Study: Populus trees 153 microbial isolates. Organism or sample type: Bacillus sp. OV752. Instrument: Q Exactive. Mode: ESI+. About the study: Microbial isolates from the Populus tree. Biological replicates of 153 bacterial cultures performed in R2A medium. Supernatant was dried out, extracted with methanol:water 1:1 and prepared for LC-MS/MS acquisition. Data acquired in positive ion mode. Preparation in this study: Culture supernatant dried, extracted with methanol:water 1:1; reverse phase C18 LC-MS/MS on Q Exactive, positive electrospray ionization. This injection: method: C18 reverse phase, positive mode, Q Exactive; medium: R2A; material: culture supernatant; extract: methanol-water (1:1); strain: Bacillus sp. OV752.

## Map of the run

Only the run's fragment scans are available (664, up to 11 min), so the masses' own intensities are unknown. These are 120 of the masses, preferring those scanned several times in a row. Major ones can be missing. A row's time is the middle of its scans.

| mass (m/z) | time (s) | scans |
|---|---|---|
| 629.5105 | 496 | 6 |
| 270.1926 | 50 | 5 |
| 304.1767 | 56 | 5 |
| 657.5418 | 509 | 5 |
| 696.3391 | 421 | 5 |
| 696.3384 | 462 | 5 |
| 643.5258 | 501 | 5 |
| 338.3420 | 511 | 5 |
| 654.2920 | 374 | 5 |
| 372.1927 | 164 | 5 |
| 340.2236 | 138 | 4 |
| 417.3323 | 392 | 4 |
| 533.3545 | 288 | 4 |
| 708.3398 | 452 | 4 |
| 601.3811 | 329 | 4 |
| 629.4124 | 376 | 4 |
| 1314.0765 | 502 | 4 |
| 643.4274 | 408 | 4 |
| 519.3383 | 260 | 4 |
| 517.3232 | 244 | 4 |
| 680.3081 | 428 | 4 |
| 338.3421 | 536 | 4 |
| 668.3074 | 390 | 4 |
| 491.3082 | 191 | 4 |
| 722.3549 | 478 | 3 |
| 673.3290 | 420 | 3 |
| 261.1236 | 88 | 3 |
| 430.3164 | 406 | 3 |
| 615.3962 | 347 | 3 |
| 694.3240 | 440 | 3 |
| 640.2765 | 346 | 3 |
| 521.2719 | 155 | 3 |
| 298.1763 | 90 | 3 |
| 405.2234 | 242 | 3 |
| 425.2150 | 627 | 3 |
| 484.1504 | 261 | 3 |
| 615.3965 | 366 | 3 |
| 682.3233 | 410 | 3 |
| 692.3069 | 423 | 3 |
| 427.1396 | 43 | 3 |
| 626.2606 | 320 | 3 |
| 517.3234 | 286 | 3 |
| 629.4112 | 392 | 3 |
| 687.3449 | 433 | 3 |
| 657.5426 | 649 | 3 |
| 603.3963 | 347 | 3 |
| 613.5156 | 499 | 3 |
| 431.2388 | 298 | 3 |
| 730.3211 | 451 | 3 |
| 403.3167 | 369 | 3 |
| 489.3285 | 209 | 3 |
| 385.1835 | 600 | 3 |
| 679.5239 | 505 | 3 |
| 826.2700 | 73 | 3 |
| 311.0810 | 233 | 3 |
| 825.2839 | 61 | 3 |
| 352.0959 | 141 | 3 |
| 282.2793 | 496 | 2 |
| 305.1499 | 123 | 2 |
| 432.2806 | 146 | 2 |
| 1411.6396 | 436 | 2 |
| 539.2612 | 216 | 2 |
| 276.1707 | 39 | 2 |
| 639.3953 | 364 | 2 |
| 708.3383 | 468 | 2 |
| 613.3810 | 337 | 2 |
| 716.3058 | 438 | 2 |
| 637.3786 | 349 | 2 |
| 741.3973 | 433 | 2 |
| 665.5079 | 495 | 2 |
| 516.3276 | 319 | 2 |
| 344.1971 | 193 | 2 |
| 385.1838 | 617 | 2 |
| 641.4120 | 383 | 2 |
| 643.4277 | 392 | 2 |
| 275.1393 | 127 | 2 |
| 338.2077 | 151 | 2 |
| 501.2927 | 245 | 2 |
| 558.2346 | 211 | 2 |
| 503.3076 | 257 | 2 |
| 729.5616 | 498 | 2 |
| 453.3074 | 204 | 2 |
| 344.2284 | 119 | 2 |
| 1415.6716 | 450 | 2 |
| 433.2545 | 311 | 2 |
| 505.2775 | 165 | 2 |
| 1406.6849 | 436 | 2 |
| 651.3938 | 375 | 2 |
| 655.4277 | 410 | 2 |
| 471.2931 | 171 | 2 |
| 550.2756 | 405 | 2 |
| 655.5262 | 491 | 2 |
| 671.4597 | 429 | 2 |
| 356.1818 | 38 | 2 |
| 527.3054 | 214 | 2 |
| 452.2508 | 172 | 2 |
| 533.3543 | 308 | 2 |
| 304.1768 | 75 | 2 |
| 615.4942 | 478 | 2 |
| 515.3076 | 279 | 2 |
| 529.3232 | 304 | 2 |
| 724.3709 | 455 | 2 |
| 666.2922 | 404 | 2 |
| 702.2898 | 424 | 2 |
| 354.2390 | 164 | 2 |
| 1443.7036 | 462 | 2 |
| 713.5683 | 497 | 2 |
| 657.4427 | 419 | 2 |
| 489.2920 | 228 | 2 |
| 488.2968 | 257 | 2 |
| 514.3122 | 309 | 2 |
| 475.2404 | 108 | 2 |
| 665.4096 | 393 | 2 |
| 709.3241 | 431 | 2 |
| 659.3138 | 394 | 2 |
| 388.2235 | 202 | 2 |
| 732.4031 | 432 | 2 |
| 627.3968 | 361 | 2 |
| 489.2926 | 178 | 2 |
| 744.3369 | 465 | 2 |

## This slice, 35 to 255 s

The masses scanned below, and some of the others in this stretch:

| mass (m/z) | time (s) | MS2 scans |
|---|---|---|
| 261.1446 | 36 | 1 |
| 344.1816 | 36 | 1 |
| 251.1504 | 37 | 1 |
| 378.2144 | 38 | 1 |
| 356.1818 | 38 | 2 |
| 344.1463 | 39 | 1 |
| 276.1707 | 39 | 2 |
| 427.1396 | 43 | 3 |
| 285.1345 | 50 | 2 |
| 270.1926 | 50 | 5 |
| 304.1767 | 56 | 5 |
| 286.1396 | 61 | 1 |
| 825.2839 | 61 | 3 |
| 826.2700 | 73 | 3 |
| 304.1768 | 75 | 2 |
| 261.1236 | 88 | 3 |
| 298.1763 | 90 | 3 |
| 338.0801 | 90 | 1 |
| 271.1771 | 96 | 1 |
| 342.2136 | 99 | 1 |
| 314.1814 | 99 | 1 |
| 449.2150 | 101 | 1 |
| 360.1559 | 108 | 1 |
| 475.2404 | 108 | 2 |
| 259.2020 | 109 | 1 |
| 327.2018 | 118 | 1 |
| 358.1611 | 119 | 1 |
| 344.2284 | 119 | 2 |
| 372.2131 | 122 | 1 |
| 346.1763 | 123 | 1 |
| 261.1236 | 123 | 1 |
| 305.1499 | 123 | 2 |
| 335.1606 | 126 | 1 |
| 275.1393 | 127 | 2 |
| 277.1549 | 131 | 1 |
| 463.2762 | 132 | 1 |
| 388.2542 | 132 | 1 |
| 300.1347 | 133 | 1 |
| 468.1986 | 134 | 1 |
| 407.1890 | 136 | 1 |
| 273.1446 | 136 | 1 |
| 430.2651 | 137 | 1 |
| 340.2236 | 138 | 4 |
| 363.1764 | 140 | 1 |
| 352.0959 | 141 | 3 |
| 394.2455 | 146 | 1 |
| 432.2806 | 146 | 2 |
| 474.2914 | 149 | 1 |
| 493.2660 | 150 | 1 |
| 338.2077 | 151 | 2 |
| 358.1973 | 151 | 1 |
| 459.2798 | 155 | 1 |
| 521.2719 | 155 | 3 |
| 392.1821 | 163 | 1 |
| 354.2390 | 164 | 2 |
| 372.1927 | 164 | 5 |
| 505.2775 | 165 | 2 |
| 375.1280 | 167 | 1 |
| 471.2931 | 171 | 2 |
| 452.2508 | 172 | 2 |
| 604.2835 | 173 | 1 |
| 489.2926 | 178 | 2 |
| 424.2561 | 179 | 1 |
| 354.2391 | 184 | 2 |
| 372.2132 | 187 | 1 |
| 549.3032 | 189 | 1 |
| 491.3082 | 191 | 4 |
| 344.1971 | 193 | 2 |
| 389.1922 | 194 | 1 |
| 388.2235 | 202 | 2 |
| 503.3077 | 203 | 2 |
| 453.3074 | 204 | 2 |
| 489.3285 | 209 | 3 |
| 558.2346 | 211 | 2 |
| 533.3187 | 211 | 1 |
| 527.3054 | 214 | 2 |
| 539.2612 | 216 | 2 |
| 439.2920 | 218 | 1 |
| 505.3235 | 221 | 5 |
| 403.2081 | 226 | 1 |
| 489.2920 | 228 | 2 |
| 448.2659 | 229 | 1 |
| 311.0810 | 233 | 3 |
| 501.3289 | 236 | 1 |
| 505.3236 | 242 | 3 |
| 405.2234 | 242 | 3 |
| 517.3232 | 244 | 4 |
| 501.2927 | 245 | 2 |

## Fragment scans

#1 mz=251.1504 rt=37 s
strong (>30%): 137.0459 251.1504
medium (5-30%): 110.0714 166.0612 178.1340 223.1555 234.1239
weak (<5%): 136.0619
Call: Ion C12H19N4O2+, likely [M+H]+ of C12H18N4O2; structure open. Estimated probability 0.91.
Peak assignments:
- 251.1504: C12H19N4O2+ (precursor)
- 234.1239: C12H16N3O2+ (NH3 lost)
- 223.1555: C11H19N4O+ (CO lost)
- 178.1340: C10H16N3+ (C2H3NO2 lost)
- 166.0612: C7H8N3O2+ (C5H11N lost)
- 137.0459: C5H5N4O+
- 110.0714: C5H8N3+
Candidates for C12H18N4O2 [M+H]+, with the chance of each:
- Cyclo(histidyl-leucyl), CC(C)CC1NC(=O)C(Cc2cnc[nH]2)NC1=O (0.20)
- not listed (0.80)

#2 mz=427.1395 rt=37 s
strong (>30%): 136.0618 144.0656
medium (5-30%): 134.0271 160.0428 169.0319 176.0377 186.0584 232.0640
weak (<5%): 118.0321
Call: Ion C16H23N6O6S+, likely [M+H]+ of C16H22N6O6S; structure open. Estimated probability 0.94. Likely class: 5'-deoxyribonucleosides.
Peak assignments:
- 232.0640: C9H14NO4S+
- 186.0584: C8H12NO2S+
- 176.0377: C6H10NO3S+
- 169.0319: C8H9O2S+
- 160.0428: C6H10NO2S+
- 144.0656: C6H10NO3+
- 136.0618: C5H6N5+
- 134.0271: C4H8NO2S+
- 118.0321: C4H8NOS+
Candidates for C16H22N6O6S [M+H]+, with the chance of each:
- CC(=O)NC(CCSCC1OC(n2cnc3c(N)ncnc32)C(O)C1O)C(=O)O (in silico) (0.21)
- not listed (0.79)

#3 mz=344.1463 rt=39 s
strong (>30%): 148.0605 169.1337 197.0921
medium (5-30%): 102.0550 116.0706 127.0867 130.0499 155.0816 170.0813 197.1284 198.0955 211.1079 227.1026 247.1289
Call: Ion C14H22N3O7+, likely [M+H]+ of C14H21N3O7; structure open. Estimated probability 0.96.
Peak assignments:
- 247.1289: C10H19N2O5+ (C4H3NO2 lost)
- 227.1026: C10H15N2O4+
- 211.1079: C10H15N2O3+
- 197.1284: C10H17N2O2+
- 197.0921: C9H13N2O3+
- 170.0813: C8H12NO3+
- 169.1337: C9H17N2O+
- 155.0816: C7H11N2O2+
- 148.0605: C5H10NO4+
- 130.0499: C5H8NO3+
- 127.0867: C6H11N2O+
- 116.0706: C5H10NO2+
- 102.0550: C4H8NO2+

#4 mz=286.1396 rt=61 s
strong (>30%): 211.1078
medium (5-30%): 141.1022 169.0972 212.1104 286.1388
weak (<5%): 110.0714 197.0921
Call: Ion C12H20N3O5+, likely [M+H]+ of C12H19N3O5; structure open. Estimated probability 0.76.
Peak assignments:
- 286.1388: C12H20N3O5+ (precursor)
- 211.1078: C10H15N2O3+ (C2H5NO2 lost)
- 197.0921: C9H13N2O3+ (C3H7NO2 lost)
- 169.0972: C8H13N2O2+
- 141.1022: C7H13N2O+
- 110.0714: C5H8N3+

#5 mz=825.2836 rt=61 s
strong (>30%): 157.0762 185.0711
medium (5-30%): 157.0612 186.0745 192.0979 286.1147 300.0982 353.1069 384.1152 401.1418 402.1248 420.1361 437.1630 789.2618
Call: Fragments with one fitting formula: 157.0762 C10H9N2+, 157.0612 C6H9N2O3+.

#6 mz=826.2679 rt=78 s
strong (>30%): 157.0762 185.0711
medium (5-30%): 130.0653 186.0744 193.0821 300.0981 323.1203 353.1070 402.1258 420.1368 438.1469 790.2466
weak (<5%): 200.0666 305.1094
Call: Fragments with one fitting formula: 157.0762 C10H9N2+, 130.0653 C9H8N+.

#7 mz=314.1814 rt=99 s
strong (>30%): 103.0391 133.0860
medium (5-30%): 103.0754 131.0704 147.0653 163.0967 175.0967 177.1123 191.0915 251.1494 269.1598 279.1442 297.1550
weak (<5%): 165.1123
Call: Ion C12H28NO8+, likely [M+NH4]+ of C12H24O8; structure open. Estimated probability 0.97.
Peak assignments:
- 297.1550: C12H25O8+ (NH3 lost)
- 279.1442: C12H23O7+ (H2O + NH3 lost)
- 269.1598: C11H25O7+ (CH3NO lost)
- 251.1494: C11H23O6+ (CH5NO2 lost)
- 177.1123: C8H17O4+
- 165.1123: C7H17O4+
- 163.0967: C7H15O4+
- 147.0653: C6H11O4+
- 133.0860: C6H13O3+
- 131.0704: C6H11O3+
- 103.0754: C5H11O2+
- 103.0391: C4H7O3+

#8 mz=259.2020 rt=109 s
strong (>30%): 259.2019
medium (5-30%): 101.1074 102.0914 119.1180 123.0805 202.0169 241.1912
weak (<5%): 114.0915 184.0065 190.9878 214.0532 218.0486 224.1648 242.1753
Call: Ion formula C13H27N2O3+; adduct and structure open. Estimated probability 0.97.
Peak assignments:
- 259.2019: C13H27N2O3+ (precursor)
- 242.1753: C13H24NO3+ (NH3 lost)
- 241.1912: C13H25N2O2+ (H2O lost)
- 224.1648: C13H22NO2+ (H2O + NH3 lost)
- 123.0805: C8H11O+
- 119.1180: C5H15N2O+
- 114.0915: C6H12NO+
- 102.0914: C5H12NO+
- 101.1074: C5H13N2+

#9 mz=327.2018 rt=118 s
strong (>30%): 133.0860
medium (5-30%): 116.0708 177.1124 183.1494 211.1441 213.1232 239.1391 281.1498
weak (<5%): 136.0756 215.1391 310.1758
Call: [M+H]+ of C14H30O8: heptaethylene glycol, OCCOCCOCCOCCOCCOCCOCCO. Estimated probability 1.00.
Peak assignments:
- 177.1124: C8H17O4+
- 133.0860: C6H13O3+
Candidates for C14H30O8 [M+H]+, with the chance of each:
- heptaethylene glycol, OCCOCCOCCOCCOCCOCCOCCO (1.00)
- not listed (0.00)

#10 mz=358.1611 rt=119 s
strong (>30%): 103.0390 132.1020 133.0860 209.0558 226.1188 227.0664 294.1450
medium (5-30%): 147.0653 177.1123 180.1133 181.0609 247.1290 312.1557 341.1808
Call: Ion C15H24N3O7+, likely [M+H]+ of C15H23N3O7; structure open. Estimated probability 0.86.
Peak assignments:
- 312.1557: C14H22N3O5+ (CH2O2 lost)
- 294.1450: C14H20N3O4+ (CH2O2 + H2O lost)
- 247.1290: C10H19N2O5+
- 227.0664: C9H11N2O5+
- 226.1188: C10H16N3O3+
- 209.0558: C9H9N2O4+
- 181.0609: C8H9N2O3+
- 180.1133: C9H14N3O+
- 177.1123: C8H17O4+
- 147.0653: C6H11O4+
- 133.0860: C6H13O3+
- 132.1020: C6H14NO2+
- 103.0390: C4H7O3+

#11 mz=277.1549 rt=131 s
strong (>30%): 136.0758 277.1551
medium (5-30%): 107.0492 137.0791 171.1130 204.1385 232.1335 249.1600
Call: Tentative: Cyclo(Tyr-Leu) (C15H20N2O3, [M+H]+), CC(C)CC1NC(=O)C(Cc2ccc(O)cc2)NC1=O, or a close isomer. Compound class: Organic acids and derivatives > Carboxylic acids and derivatives.
Peak assignments:
- 277.1551: C15H21N2O3+ (precursor)
- 249.1600: C14H21N2O2+ (CO lost)
- 232.1335: C14H18NO2+ (CH3NO lost)
- 171.1130: C8H15N2O2+
- 136.0758: C8H10NO+
- 107.0492: C7H7O+

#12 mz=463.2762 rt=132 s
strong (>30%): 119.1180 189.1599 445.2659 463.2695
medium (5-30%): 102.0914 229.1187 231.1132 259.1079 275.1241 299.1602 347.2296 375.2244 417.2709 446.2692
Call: Ion C20H39N4O8+, likely [M+H]+ of C20H38N4O8; structure open. Estimated probability 0.99. Likely class: Fatty Acyls.
Peak assignments:
- 445.2659: C20H37N4O7+ (H2O lost)
- 417.2709: C19H37N4O6+ (CH2O2 lost)
- 375.2244: C16H31N4O6+ (C4H8O2 lost)
- 347.2296: C15H31N4O5+
- 299.1602: C14H23N2O5+
- 275.1241: C11H19N2O6+
- 231.1132: C13H15N2O2+
- 229.1187: C10H17N2O4+
- 189.1599: C9H21N2O2+
- 119.1180: C5H15N2O+
- 102.0914: C5H12NO+

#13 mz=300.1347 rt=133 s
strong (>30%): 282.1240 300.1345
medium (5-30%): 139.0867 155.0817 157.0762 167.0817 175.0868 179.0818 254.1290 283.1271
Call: Ion C16H18N3O3+, likely [M+H]+ of C16H17N3O3; structure open. Estimated probability 0.97.
Peak assignments:
- 300.1345: C16H18N3O3+ (precursor)
- 282.1240: C16H16N3O2+ (H2O lost)
- 254.1290: C15H16N3O+ (CH2O2 lost)
- 179.0818: C9H11N2O2+
- 175.0868: C10H11N2O+
- 167.0817: C8H11N2O2+
- 157.0762: C10H9N2+
- 155.0817: C7H11N2O2+
- 139.0867: C7H11N2O+
Candidates for C16H17N3O3 [M+H]+, with the chance of each:
- O=C1C2CC3(O)c4ccccc4NC3N2C(=O)C2CCCN12 (0.45)
- O=C1NC(CC23OC2Nc2ccccc23)C(=O)N2CCCC12 (in silico) (0.03)
- not listed (0.52)

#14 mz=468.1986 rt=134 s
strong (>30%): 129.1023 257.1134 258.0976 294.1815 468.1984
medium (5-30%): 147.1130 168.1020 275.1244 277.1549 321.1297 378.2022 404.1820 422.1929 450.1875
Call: Mass differences fit H2O to 450.1875, CH2O2 to 422.1929, CH2O2 + H2O to 404.1820. Ranked ion formulas (unconfirmed): C21H30N3O9+ 0.60; C22H34N3O4S2+ 0.13. If right, neutral C21H29N3O9, [M+H]+. Under C21H30N3O9+: assigned product ions: 450.1875 C21H28N3O8+, 422.1929 C20H28N3O7+, 404.1820 C20H26N3O6+, 378.2022 C19H28N3O5+, 321.1297 C12H21N2O8+, 294.1815 C15H24N3O3+, 277.1549 C15H21N2O3+, 275.1244 C11H19N2O6+, 258.0976 C11H16NO6+, 257.1134 C11H17N2O5+, 168.1020 C9H14NO2+, 147.1130 C6H15N2O2+, 129.1023 C6H13N2O+.

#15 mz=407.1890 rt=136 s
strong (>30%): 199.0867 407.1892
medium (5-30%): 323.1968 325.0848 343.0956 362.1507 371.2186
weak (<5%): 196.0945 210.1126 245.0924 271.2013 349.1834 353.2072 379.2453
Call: Ion formula probably C17H28N4NaO6+. This ion alone may not settle the call. Estimated probability 0.50.
Peak assignments:
- 407.1892: C17H28N4NaO6+ (precursor)
- 323.1968: C17H27N2O4+ (HN2NaO2 lost)
- 271.2013: C14H27N2O3+
- 210.1126: C11H16NO3+
- 199.0867: C12H11N2O+
- 196.0945: C8H15NNaO3+

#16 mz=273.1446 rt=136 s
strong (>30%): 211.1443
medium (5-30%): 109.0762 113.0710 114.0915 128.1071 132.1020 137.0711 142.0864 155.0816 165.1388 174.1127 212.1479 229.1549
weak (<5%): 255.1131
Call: Ion C12H21N2O5+, likely [M+H]+ of C12H20N2O5; structure open. Estimated probability 0.74.
Peak assignments:
- 229.1549: C11H21N2O3+ (CO2 lost)
- 211.1443: C11H19N2O2+ (CH2O3 lost)
- 174.1127: C8H16NO3+ (C4H5NO2 lost)
- 165.1388: C10H17N2+
- 155.0816: C7H11N2O2+
- 142.0864: C7H12NO2+
- 137.0711: C7H9N2O+
- 132.1020: C6H14NO2+
- 128.1071: C7H14NO+
- 114.0915: C6H12NO+
- 113.0710: C5H9N2O+
- 109.0762: C6H9N2+

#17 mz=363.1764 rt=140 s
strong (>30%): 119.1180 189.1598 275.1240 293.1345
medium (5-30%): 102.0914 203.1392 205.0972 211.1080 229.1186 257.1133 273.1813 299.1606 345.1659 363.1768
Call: Ion C15H27N2O8+, likely [M+H]+ of C15H26N2O8; structure open. Estimated probability 1.00.
Peak assignments:
- 363.1768: C15H27N2O8+ (precursor)
- 345.1659: C15H25N2O7+ (H2O lost)
- 299.1606: C14H23N2O5+ (CH2O2 + H2O lost)
- 293.1345: C11H21N2O7+ (C4H6O lost)
- 275.1240: C11H19N2O6+ (C4H8O2 lost)
- 273.1813: C13H25N2O4+ (C2H2O4 lost)
- 257.1133: C11H17N2O5+
- 229.1186: C10H17N2O4+
- 211.1080: C10H15N2O3+
- 203.1392: C9H19N2O3+
- 189.1598: C9H21N2O2+
- 119.1180: C5H15N2O+
- 102.0914: C5H12NO+

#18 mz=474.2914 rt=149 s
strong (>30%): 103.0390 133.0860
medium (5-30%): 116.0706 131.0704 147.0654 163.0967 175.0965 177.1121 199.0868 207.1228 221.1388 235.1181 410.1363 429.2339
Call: Ion C20H44NO11+, likely [M+NH4]+ of C20H40O11; structure open. Estimated probability 0.95.
Peak assignments:
- 429.2339: C18H37O11+ (C2H7N lost)
- 235.1181: C10H19O6+
- 221.1388: C10H21O5+
- 207.1228: C9H19O5+
- 177.1121: C8H17O4+
- 175.0965: C8H15O4+
- 163.0967: C7H15O4+
- 147.0654: C6H11O4+
- 133.0860: C6H13O3+
- 131.0704: C6H11O3+
- 103.0390: C4H7O3+

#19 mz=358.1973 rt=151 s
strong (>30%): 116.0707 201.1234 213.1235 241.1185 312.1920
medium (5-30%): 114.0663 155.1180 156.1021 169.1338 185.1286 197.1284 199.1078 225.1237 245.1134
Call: Ion C16H28N3O6+, likely [M+H]+ of C16H27N3O6; structure open. Estimated probability 0.98. Likely class: Carboxylic acids and derivatives.
Peak assignments:
- 312.1920: C15H26N3O4+ (CH2O2 lost)
- 245.1134: C10H17N2O5+
- 241.1185: C11H17N2O4+
- 225.1237: C11H17N2O3+
- 213.1235: C10H17N2O3+
- 201.1234: C9H17N2O3+
- 199.1078: C9H15N2O3+
- 197.1284: C10H17N2O2+
- 185.1286: C9H17N2O2+
- 169.1338: C9H17N2O+
- 156.1021: C8H14NO2+
- 155.1180: C8H15N2O+
- 116.0707: C5H10NO2+
- 114.0663: C4H8N3O+

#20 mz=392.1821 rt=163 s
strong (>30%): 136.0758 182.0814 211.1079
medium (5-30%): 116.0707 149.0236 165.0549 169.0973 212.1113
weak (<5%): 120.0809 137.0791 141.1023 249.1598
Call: Ion C19H26N3O6+, likely [M+H]+ of C19H25N3O6; structure open. Estimated probability 0.79.
Peak assignments:
- 249.1598: C14H21N2O2+
- 211.1079: C10H15N2O3+
- 182.0814: C9H12NO3+
- 169.0973: C8H13N2O2+
- 165.0549: C9H9O3+
- 149.0236: C8H5O3+
- 141.1023: C7H13N2O+
- 136.0758: C8H10NO+
- 120.0809: C8H10N+
- 116.0707: C5H10NO2+

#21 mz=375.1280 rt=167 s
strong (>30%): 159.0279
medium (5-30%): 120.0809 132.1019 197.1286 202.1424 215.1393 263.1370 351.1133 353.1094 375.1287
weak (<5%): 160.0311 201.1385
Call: Ion formula probably C15H20N4NaO6+. Estimated probability 0.53.
Peak assignments:
- 375.1287: C15H20N4NaO6+ (precursor)
- 263.1370: C12H20N2NaO3+
- 201.1385: C13H17N2+
- 197.1286: C10H17N2O2+
- 159.0279: C5H4N4NaO+
- 132.1019: C6H14NO2+
- 120.0809: C8H10N+

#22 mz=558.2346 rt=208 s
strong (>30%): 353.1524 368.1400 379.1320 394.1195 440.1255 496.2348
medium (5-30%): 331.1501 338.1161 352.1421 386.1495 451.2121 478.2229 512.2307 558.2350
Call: Mass differences fit CH2O2 to 512.2307.

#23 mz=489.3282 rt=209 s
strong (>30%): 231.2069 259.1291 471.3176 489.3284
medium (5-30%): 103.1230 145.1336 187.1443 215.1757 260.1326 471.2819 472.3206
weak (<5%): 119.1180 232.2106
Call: Ion C23H45N4O7+, likely [M+H]+ of C23H44N4O7; structure open. Estimated probability 0.98. Likely class: Fatty Acyls.
Peak assignments:
- 489.3284: C23H45N4O7+ (precursor)
- 471.3176: C23H43N4O6+ (H2O lost)
- 259.1291: C11H19N2O5+
- 231.2069: C12H27N2O2+
- 215.1757: C11H23N2O2+
- 187.1443: C9H19N2O2+
- 145.1336: C7H17N2O+
- 119.1180: C5H15N2O+
- 103.1230: C5H15N2+

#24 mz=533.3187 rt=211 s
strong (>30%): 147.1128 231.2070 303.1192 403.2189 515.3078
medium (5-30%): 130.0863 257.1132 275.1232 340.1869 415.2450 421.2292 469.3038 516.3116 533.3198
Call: Ion formula probably C24H45N4O9+. This ion alone may not settle the call. Estimated probability 0.66.
Peak assignments:
- 533.3198: C24H45N4O9+ (precursor)
- 515.3078: C24H43N4O8+ (H2O lost)
- 469.3038: C23H41N4O6+ (CH2O2 + H2O lost)
- 421.2292: C17H33N4O8+
- 415.2450: C20H35N2O7+
- 403.2189: C17H31N4O7+
- 340.1869: C16H26N3O5+
- 303.1192: C12H19N2O7+
- 275.1232: C11H19N2O6+
- 257.1132: C11H17N2O5+
- 231.2070: C12H27N2O2+
- 147.1128: C6H15N2O2+
- 130.0863: C6H12NO2+

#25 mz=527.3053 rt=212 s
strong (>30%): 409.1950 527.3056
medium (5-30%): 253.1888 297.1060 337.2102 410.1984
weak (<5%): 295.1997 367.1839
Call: Ion C23H44N4NaO8+, likely [M+Na]+ of C23H44N4O8; structure open. Estimated probability 0.93. Likely class: Fatty Acyls. This ion alone may not settle the call.
Peak assignments:
- 527.3056: C23H44N4NaO8+ (precursor)
- 409.1950: C18H30N2NaO7+
- 337.2102: C16H30N2NaO4+
- 297.1060: C11H18N2NaO6+
- 295.1997: C14H28N2NaO3+
- 253.1888: C12H26N2NaO2+

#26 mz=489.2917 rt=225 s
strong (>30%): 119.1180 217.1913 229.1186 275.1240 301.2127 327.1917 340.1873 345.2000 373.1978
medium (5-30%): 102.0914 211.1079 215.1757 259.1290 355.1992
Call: Ion C22H41N4O8+, likely [M+H]+ of C22H40N4O8; structure open. Estimated probability 0.99.
Peak assignments:
- 373.1978: C17H29N2O7+
- 340.1873: C16H26N3O5+
- 327.1917: C16H27N2O5+
- 301.2127: C15H29N2O4+
- 275.1240: C11H19N2O6+
- 259.1290: C11H19N2O5+
- 229.1186: C10H17N2O4+
- 217.1913: C11H25N2O2+
- 215.1757: C11H23N2O2+
- 211.1079: C10H15N2O3+
- 119.1180: C5H15N2O+
- 102.0914: C5H12NO+

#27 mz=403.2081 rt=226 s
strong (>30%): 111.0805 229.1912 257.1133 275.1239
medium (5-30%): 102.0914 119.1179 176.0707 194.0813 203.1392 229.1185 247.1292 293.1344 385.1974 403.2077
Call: Ion C18H31N2O8+, likely [M+H]+ of C18H30N2O8; structure open. Estimated probability 0.98.
Peak assignments:
- 403.2077: C18H31N2O8+ (precursor)
- 385.1974: C18H29N2O7+ (H2O lost)
- 293.1344: C11H21N2O7+
- 275.1239: C11H19N2O6+
- 257.1133: C11H17N2O5+
- 247.1292: C10H19N2O5+
- 229.1912: C12H25N2O2+
- 229.1185: C10H17N2O4+
- 203.1392: C9H19N2O3+
- 194.0813: C10H12NO3+
- 176.0707: C10H10NO2+
- 119.1179: C5H15N2O+
- 111.0805: C7H11O+
- 102.0914: C5H12NO+

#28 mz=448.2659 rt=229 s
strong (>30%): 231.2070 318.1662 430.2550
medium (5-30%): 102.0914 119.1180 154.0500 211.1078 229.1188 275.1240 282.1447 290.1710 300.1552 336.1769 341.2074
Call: Ion C20H38N3O8+, likely [M+H]+ of C20H37N3O8; structure open. Estimated probability 0.99.
Peak assignments:
- 430.2550: C20H36N3O7+ (H2O lost)
- 341.2074: C17H29N2O5+
- 336.1769: C13H26N3O7+
- 318.1662: C13H24N3O6+
- 300.1552: C13H22N3O5+
- 290.1710: C12H24N3O5+
- 275.1240: C11H19N2O6+
- 231.2070: C12H27N2O2+
- 229.1188: C10H17N2O4+
- 211.1078: C10H15N2O3+
- 154.0500: C7H8NO3+
- 119.1180: C5H15N2O+
- 102.0914: C5H12NO+

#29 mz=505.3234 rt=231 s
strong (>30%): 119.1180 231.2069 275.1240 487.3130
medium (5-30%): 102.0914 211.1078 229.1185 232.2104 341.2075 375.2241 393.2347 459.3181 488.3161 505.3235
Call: Ion C23H45N4O8+, likely [M+H]+ of C23H44N4O8; structure open. Estimated probability 1.00. Likely class: Fatty Acyls.
Peak assignments:
- 505.3235: C23H45N4O8+ (precursor)
- 487.3130: C23H43N4O7+ (H2O lost)
- 459.3181: C22H43N4O6+ (CH2O2 lost)
- 393.2347: C16H33N4O7+
- 375.2241: C16H31N4O6+
- 341.2075: C17H29N2O5+
- 275.1240: C11H19N2O6+
- 231.2069: C12H27N2O2+
- 229.1185: C10H17N2O4+
- 211.1078: C10H15N2O3+
- 119.1180: C5H15N2O+
- 102.0914: C5H12NO+

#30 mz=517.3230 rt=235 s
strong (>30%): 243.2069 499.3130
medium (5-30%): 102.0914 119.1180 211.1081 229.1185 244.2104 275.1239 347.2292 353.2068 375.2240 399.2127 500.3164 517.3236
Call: Ion C24H45N4O8+, likely [M+H]+ of C24H44N4O8; structure open. Estimated probability 1.00. Likely class: Fatty Acyls.
Peak assignments:
- 517.3236: C24H45N4O8+ (precursor)
- 499.3130: C24H43N4O7+ (H2O lost)
- 399.2127: C19H31N2O7+
- 375.2240: C16H31N4O6+
- 353.2068: C18H29N2O5+
- 347.2292: C15H31N4O5+
- 275.1239: C11H19N2O6+
- 243.2069: C13H27N2O2+
- 229.1185: C10H17N2O4+
- 211.1081: C10H15N2O3+
- 119.1180: C5H15N2O+
- 102.0914: C5H12NO+

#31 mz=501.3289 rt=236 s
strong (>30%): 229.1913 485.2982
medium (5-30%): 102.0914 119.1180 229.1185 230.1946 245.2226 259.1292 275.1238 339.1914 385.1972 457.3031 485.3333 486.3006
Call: Fragments with one fitting formula: 119.1180 C5H15N2O+, 102.0914 C5H12NO+. Ranked ion formulas (unconfirmed): C24H45N4O7+ 0.35.

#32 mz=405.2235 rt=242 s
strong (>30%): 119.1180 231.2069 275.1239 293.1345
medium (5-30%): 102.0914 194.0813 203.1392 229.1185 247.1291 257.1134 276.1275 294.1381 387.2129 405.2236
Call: Ion C18H33N2O8+, likely [M+H]+ of C18H32N2O8; structure open. Estimated probability 1.00. Likely class: Fatty Acyls.
Peak assignments:
- 405.2236: C18H33N2O8+ (precursor)
- 387.2129: C18H31N2O7+ (H2O lost)
- 293.1345: C11H21N2O7+
- 275.1239: C11H19N2O6+
- 257.1134: C11H17N2O5+
- 247.1291: C10H19N2O5+
- 231.2069: C12H27N2O2+
- 229.1185: C10H17N2O4+
- 203.1392: C9H19N2O3+
- 194.0813: C10H12NO3+
- 119.1180: C5H15N2O+
- 102.0914: C5H12NO+

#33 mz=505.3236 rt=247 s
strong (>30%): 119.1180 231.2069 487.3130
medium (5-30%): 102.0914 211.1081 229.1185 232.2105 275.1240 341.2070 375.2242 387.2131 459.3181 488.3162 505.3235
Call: Ion C23H45N4O8+, likely [M+H]+ of C23H44N4O8; structure open. Estimated probability 1.00. Likely class: Fatty Acyls.
Peak assignments:
- 505.3235: C23H45N4O8+ (precursor)
- 487.3130: C23H43N4O7+ (H2O lost)
- 459.3181: C22H43N4O6+ (CH2O2 lost)
- 387.2131: C18H31N2O7+
- 375.2242: C16H31N4O6+
- 341.2070: C17H29N2O5+
- 275.1240: C11H19N2O6+
- 231.2069: C12H27N2O2+
- 229.1185: C10H17N2O4+
- 211.1081: C10H15N2O3+
- 119.1180: C5H15N2O+
- 102.0914: C5H12NO+

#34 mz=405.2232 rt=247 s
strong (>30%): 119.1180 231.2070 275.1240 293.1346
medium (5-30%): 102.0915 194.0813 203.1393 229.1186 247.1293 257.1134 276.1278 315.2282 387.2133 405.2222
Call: Ion C18H33N2O8+, likely [M+H]+ of C18H32N2O8; structure open. Estimated probability 1.00. Likely class: Fatty Acyls.
Peak assignments:
- 405.2222: C18H33N2O8+ (precursor)
- 387.2133: C18H31N2O7+ (H2O lost)
- 315.2282: C16H31N2O4+ (C2H2O4 lost)
- 293.1346: C11H21N2O7+
- 275.1240: C11H19N2O6+
- 257.1134: C11H17N2O5+
- 247.1293: C10H19N2O5+
- 231.2070: C12H27N2O2+
- 229.1186: C10H17N2O4+
- 203.1393: C9H19N2O3+
- 194.0813: C10H12NO3+
- 119.1180: C5H15N2O+
- 102.0915: C5H12NO+

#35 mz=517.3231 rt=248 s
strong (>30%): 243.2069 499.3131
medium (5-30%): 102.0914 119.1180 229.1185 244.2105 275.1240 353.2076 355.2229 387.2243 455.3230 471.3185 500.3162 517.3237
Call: Ion C24H45N4O8+, likely [M+H]+ of C24H44N4O8; structure open. Estimated probability 0.99.
Peak assignments:
- 517.3237: C24H45N4O8+ (precursor)
- 499.3131: C24H43N4O7+ (H2O lost)
- 471.3185: C23H43N4O6+ (CH2O2 lost)
- 455.3230: C23H43N4O5+ (CH2O3 lost)
- 387.2243: C17H31N4O6+
- 355.2229: C18H31N2O5+
- 353.2076: C18H29N2O5+
- 275.1240: C11H19N2O6+
- 243.2069: C13H27N2O2+
- 229.1185: C10H17N2O4+
- 119.1180: C5H15N2O+
- 102.0914: C5H12NO+

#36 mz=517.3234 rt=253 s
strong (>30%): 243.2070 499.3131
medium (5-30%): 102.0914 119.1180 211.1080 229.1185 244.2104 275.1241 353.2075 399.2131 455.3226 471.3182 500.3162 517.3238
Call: Ion C24H45N4O8+, likely [M+H]+ of C24H44N4O8; structure open. Estimated probability 1.00.
Peak assignments:
- 517.3238: C24H45N4O8+ (precursor)
- 499.3131: C24H43N4O7+ (H2O lost)
- 471.3182: C23H43N4O6+ (CH2O2 lost)
- 455.3226: C23H43N4O5+ (CH2O3 lost)
- 399.2131: C19H31N2O7+
- 353.2075: C18H29N2O5+
- 275.1241: C11H19N2O6+
- 243.2070: C13H27N2O2+
- 229.1185: C10H17N2O4+
- 211.1080: C10H15N2O3+
- 119.1180: C5H15N2O+
- 102.0914: C5H12NO+

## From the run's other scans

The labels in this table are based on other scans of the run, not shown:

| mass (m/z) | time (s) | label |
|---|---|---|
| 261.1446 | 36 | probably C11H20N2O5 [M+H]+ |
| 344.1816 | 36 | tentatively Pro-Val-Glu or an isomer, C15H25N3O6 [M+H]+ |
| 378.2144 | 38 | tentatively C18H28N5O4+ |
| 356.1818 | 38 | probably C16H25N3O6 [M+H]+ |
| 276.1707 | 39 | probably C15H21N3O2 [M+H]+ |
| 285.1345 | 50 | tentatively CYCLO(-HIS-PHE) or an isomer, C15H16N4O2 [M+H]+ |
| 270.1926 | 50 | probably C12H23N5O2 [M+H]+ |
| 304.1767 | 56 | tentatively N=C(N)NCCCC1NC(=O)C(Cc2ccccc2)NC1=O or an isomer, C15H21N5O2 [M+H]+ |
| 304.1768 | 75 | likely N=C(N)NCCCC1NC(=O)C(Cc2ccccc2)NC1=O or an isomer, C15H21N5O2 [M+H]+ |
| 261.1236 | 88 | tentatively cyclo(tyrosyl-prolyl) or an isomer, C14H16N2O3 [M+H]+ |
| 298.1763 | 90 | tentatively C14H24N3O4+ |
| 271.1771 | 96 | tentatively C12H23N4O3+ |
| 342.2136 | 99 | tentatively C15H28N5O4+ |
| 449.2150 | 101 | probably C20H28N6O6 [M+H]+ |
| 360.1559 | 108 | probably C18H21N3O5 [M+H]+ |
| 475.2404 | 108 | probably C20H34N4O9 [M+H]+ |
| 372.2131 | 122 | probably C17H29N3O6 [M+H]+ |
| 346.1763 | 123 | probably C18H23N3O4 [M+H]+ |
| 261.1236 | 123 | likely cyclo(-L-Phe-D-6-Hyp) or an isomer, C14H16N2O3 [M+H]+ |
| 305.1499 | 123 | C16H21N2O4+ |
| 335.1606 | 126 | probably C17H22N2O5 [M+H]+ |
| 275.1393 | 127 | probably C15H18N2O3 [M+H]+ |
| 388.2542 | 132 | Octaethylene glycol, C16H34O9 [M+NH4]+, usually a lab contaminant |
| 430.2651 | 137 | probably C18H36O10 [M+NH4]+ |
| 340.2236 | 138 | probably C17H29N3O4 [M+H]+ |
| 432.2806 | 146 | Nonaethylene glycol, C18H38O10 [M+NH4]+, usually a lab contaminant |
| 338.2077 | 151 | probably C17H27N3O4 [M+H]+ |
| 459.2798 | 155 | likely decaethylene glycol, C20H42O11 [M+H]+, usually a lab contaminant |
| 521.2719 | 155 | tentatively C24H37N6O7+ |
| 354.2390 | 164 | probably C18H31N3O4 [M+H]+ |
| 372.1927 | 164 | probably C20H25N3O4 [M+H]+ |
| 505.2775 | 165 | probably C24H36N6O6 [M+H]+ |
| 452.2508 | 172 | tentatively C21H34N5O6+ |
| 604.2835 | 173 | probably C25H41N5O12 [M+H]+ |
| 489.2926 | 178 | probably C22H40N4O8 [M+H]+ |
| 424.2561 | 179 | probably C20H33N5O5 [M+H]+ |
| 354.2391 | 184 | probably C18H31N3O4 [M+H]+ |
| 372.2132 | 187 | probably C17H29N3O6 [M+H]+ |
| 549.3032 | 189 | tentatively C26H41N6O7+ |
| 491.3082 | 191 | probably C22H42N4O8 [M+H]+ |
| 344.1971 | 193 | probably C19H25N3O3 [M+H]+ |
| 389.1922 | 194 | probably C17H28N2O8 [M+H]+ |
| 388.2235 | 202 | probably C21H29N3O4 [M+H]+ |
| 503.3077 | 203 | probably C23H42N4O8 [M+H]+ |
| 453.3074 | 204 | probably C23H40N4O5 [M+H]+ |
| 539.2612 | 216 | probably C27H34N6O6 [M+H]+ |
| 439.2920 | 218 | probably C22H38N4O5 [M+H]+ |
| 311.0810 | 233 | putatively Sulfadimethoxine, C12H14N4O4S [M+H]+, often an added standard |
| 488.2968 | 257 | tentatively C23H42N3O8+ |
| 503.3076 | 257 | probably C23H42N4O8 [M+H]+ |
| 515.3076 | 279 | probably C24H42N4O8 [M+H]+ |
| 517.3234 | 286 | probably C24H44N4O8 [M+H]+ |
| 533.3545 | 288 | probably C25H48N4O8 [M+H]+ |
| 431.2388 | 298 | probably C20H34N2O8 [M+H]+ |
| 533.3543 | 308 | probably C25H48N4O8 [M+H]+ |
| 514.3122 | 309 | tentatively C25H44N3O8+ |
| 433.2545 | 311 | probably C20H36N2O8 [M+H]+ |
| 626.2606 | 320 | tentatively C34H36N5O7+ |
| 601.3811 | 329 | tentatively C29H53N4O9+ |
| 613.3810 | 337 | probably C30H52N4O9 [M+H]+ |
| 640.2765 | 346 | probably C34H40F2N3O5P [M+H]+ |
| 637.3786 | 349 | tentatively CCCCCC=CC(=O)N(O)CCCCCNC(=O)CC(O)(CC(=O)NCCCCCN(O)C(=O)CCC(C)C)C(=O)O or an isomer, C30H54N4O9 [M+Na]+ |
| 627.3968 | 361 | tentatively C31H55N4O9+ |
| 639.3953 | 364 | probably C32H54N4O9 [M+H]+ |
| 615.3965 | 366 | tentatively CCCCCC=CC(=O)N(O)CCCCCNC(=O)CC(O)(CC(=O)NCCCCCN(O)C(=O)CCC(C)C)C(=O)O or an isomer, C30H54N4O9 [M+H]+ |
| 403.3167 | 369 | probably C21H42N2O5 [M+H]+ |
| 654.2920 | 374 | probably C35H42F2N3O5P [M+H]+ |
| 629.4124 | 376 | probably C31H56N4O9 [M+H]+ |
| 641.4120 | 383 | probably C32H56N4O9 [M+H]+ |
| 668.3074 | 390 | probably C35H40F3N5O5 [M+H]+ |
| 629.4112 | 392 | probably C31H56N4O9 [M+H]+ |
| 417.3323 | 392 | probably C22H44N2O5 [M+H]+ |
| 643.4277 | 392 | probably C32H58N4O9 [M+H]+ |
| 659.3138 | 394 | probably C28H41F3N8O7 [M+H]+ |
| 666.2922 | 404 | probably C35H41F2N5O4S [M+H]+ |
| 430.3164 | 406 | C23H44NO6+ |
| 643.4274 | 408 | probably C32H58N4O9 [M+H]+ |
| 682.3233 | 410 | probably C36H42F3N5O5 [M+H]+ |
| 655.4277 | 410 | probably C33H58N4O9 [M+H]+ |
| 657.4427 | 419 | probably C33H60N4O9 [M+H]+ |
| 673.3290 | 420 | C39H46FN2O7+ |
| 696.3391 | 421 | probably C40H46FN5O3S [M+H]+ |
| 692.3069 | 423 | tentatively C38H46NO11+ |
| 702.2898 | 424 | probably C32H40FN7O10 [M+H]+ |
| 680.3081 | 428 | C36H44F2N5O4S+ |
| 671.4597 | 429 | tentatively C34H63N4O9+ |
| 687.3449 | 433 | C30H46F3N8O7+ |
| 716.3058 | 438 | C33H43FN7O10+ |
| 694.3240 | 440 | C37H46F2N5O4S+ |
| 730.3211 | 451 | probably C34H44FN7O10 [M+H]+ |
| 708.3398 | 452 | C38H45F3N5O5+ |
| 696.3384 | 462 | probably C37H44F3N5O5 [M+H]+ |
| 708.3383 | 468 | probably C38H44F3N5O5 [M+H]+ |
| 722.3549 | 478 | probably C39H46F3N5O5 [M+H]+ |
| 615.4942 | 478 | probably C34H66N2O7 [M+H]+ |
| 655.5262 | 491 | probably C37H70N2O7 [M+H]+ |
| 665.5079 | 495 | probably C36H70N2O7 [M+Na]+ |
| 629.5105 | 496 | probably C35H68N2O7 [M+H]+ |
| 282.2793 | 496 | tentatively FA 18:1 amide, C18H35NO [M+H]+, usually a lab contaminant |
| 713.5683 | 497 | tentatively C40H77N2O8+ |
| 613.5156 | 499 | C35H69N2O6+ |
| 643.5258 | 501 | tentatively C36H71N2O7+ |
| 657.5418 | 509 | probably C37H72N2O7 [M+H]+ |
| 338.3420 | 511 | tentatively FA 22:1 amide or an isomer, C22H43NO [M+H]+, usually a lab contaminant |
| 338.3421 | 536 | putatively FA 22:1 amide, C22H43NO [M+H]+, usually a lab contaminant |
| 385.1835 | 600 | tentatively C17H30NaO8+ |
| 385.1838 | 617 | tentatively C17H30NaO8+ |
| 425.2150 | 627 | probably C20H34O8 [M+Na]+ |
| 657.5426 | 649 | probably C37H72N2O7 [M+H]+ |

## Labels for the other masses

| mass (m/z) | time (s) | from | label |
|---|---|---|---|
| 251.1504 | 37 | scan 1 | probably C12H18N4O2 [M+H]+ |
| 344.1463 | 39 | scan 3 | probably C14H21N3O7 [M+H]+ |
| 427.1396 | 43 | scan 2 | probably C16H22N6O6S [M+H]+ |
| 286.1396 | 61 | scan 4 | probably C12H19N3O5 [M+H]+ |
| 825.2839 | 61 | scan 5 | unknown |
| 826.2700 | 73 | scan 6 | unknown |
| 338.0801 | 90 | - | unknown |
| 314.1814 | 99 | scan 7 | probably C12H24O8 [M+NH4]+ |
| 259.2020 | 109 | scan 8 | C13H27N2O3+ |
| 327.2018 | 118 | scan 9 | heptaethylene glycol, C14H30O8 [M+H]+, usually a lab contaminant |
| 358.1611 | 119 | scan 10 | probably C15H23N3O7 [M+H]+ |
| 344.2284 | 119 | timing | probably [M+NH4]+ of the molecule that gives 327.2018 (heptaethylene glycol), usually a lab contaminant |
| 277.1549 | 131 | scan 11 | tentatively Cyclo(Tyr-Leu) or an isomer, C15H20N2O3 [M+H]+ |
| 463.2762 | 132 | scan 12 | probably C20H38N4O8 [M+H]+ |
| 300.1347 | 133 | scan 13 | probably C16H17N3O3 [M+H]+ |
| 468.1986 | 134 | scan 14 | unknown |
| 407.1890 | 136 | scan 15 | tentatively C17H28N4NaO6+ |
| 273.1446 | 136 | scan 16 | probably C12H20N2O5 [M+H]+ |
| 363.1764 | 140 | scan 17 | probably C15H26N2O8 [M+H]+ |
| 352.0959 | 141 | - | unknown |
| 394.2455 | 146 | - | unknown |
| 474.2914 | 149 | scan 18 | probably C20H40O11 [M+NH4]+ |
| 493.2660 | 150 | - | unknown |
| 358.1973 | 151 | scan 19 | probably C16H27N3O6 [M+H]+ |
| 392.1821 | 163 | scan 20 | probably C19H25N3O6 [M+H]+ |
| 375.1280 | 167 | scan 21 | tentatively C15H20N4NaO6+ |
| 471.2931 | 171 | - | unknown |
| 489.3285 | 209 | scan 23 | probably C23H44N4O7 [M+H]+ |
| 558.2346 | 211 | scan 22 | unknown |
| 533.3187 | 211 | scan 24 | tentatively C24H45N4O9+ |
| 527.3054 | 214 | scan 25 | probably C23H44N4O8 [M+Na]+ |
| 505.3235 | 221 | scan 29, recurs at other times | probably C23H44N4O8 [M+H]+ (perhaps background, or a peak's tail) |
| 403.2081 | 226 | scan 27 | probably C18H30N2O8 [M+H]+ |
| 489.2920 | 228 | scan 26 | probably C22H40N4O8 [M+H]+ |
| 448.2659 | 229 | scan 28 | probably C20H37N3O8 [M+H]+ |
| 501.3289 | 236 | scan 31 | unknown |
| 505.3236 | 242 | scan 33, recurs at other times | probably C23H44N4O8 [M+H]+ (perhaps background, or a peak's tail) |
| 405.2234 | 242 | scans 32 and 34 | probably C18H32N2O8 [M+H]+ |
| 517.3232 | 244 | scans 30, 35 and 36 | probably C24H44N4O8 [M+H]+ |
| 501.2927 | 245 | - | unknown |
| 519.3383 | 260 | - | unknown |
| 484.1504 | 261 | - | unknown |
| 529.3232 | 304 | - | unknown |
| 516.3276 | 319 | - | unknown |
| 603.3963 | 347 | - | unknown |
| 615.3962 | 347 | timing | probably [M+H]+ of the molecule that gives 637.3786 (C30H54N4O9) |
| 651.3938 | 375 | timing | probably [M+Na]+ of the molecule that gives 629.4124 (C31H56N4O9) |
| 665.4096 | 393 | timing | probably [M+Na]+ of the molecule that gives 643.4277 (C32H58N4O9) |
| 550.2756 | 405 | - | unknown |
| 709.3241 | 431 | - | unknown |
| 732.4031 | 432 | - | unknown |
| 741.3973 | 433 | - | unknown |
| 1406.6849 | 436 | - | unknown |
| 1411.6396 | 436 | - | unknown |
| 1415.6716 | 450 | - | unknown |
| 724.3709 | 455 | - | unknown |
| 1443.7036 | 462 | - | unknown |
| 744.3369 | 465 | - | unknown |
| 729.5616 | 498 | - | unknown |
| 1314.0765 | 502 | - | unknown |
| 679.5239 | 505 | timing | probably [M+Na]+ of the molecule that gives 657.5418 (C37H72N2O7) |

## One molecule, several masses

- At 118 s, 2 masses probably come from one molecule, heptaethylene glycol (C14H30O8), usually a lab contaminant: 327.2018 [M+H]+ and 344.2284 [M+NH4]+.
- At 349 s, 2 masses probably come from one molecule, tentatively CCCCCC=CC(=O)N(O)CCCCCNC(=O)CC(O)(CC(=O)NCCCCCN(O)C(=O)CCC(C)C)C(=O)O or an isomer (C30H54N4O9): 637.3786 [M+Na]+ and 615.3962 [M+H]+.
- At 376 s, 2 masses probably come from one molecule, C31H56N4O9: 629.4124 [M+H]+ and 651.3938 [M+Na]+.
- At 392 s, 2 masses probably come from one molecule, C32H58N4O9: 643.4277 [M+H]+ and 665.4096 [M+Na]+.
- At 509 s, 2 masses probably come from one molecule, C37H72N2O7: 657.5418 [M+H]+ and 679.5239 [M+Na]+.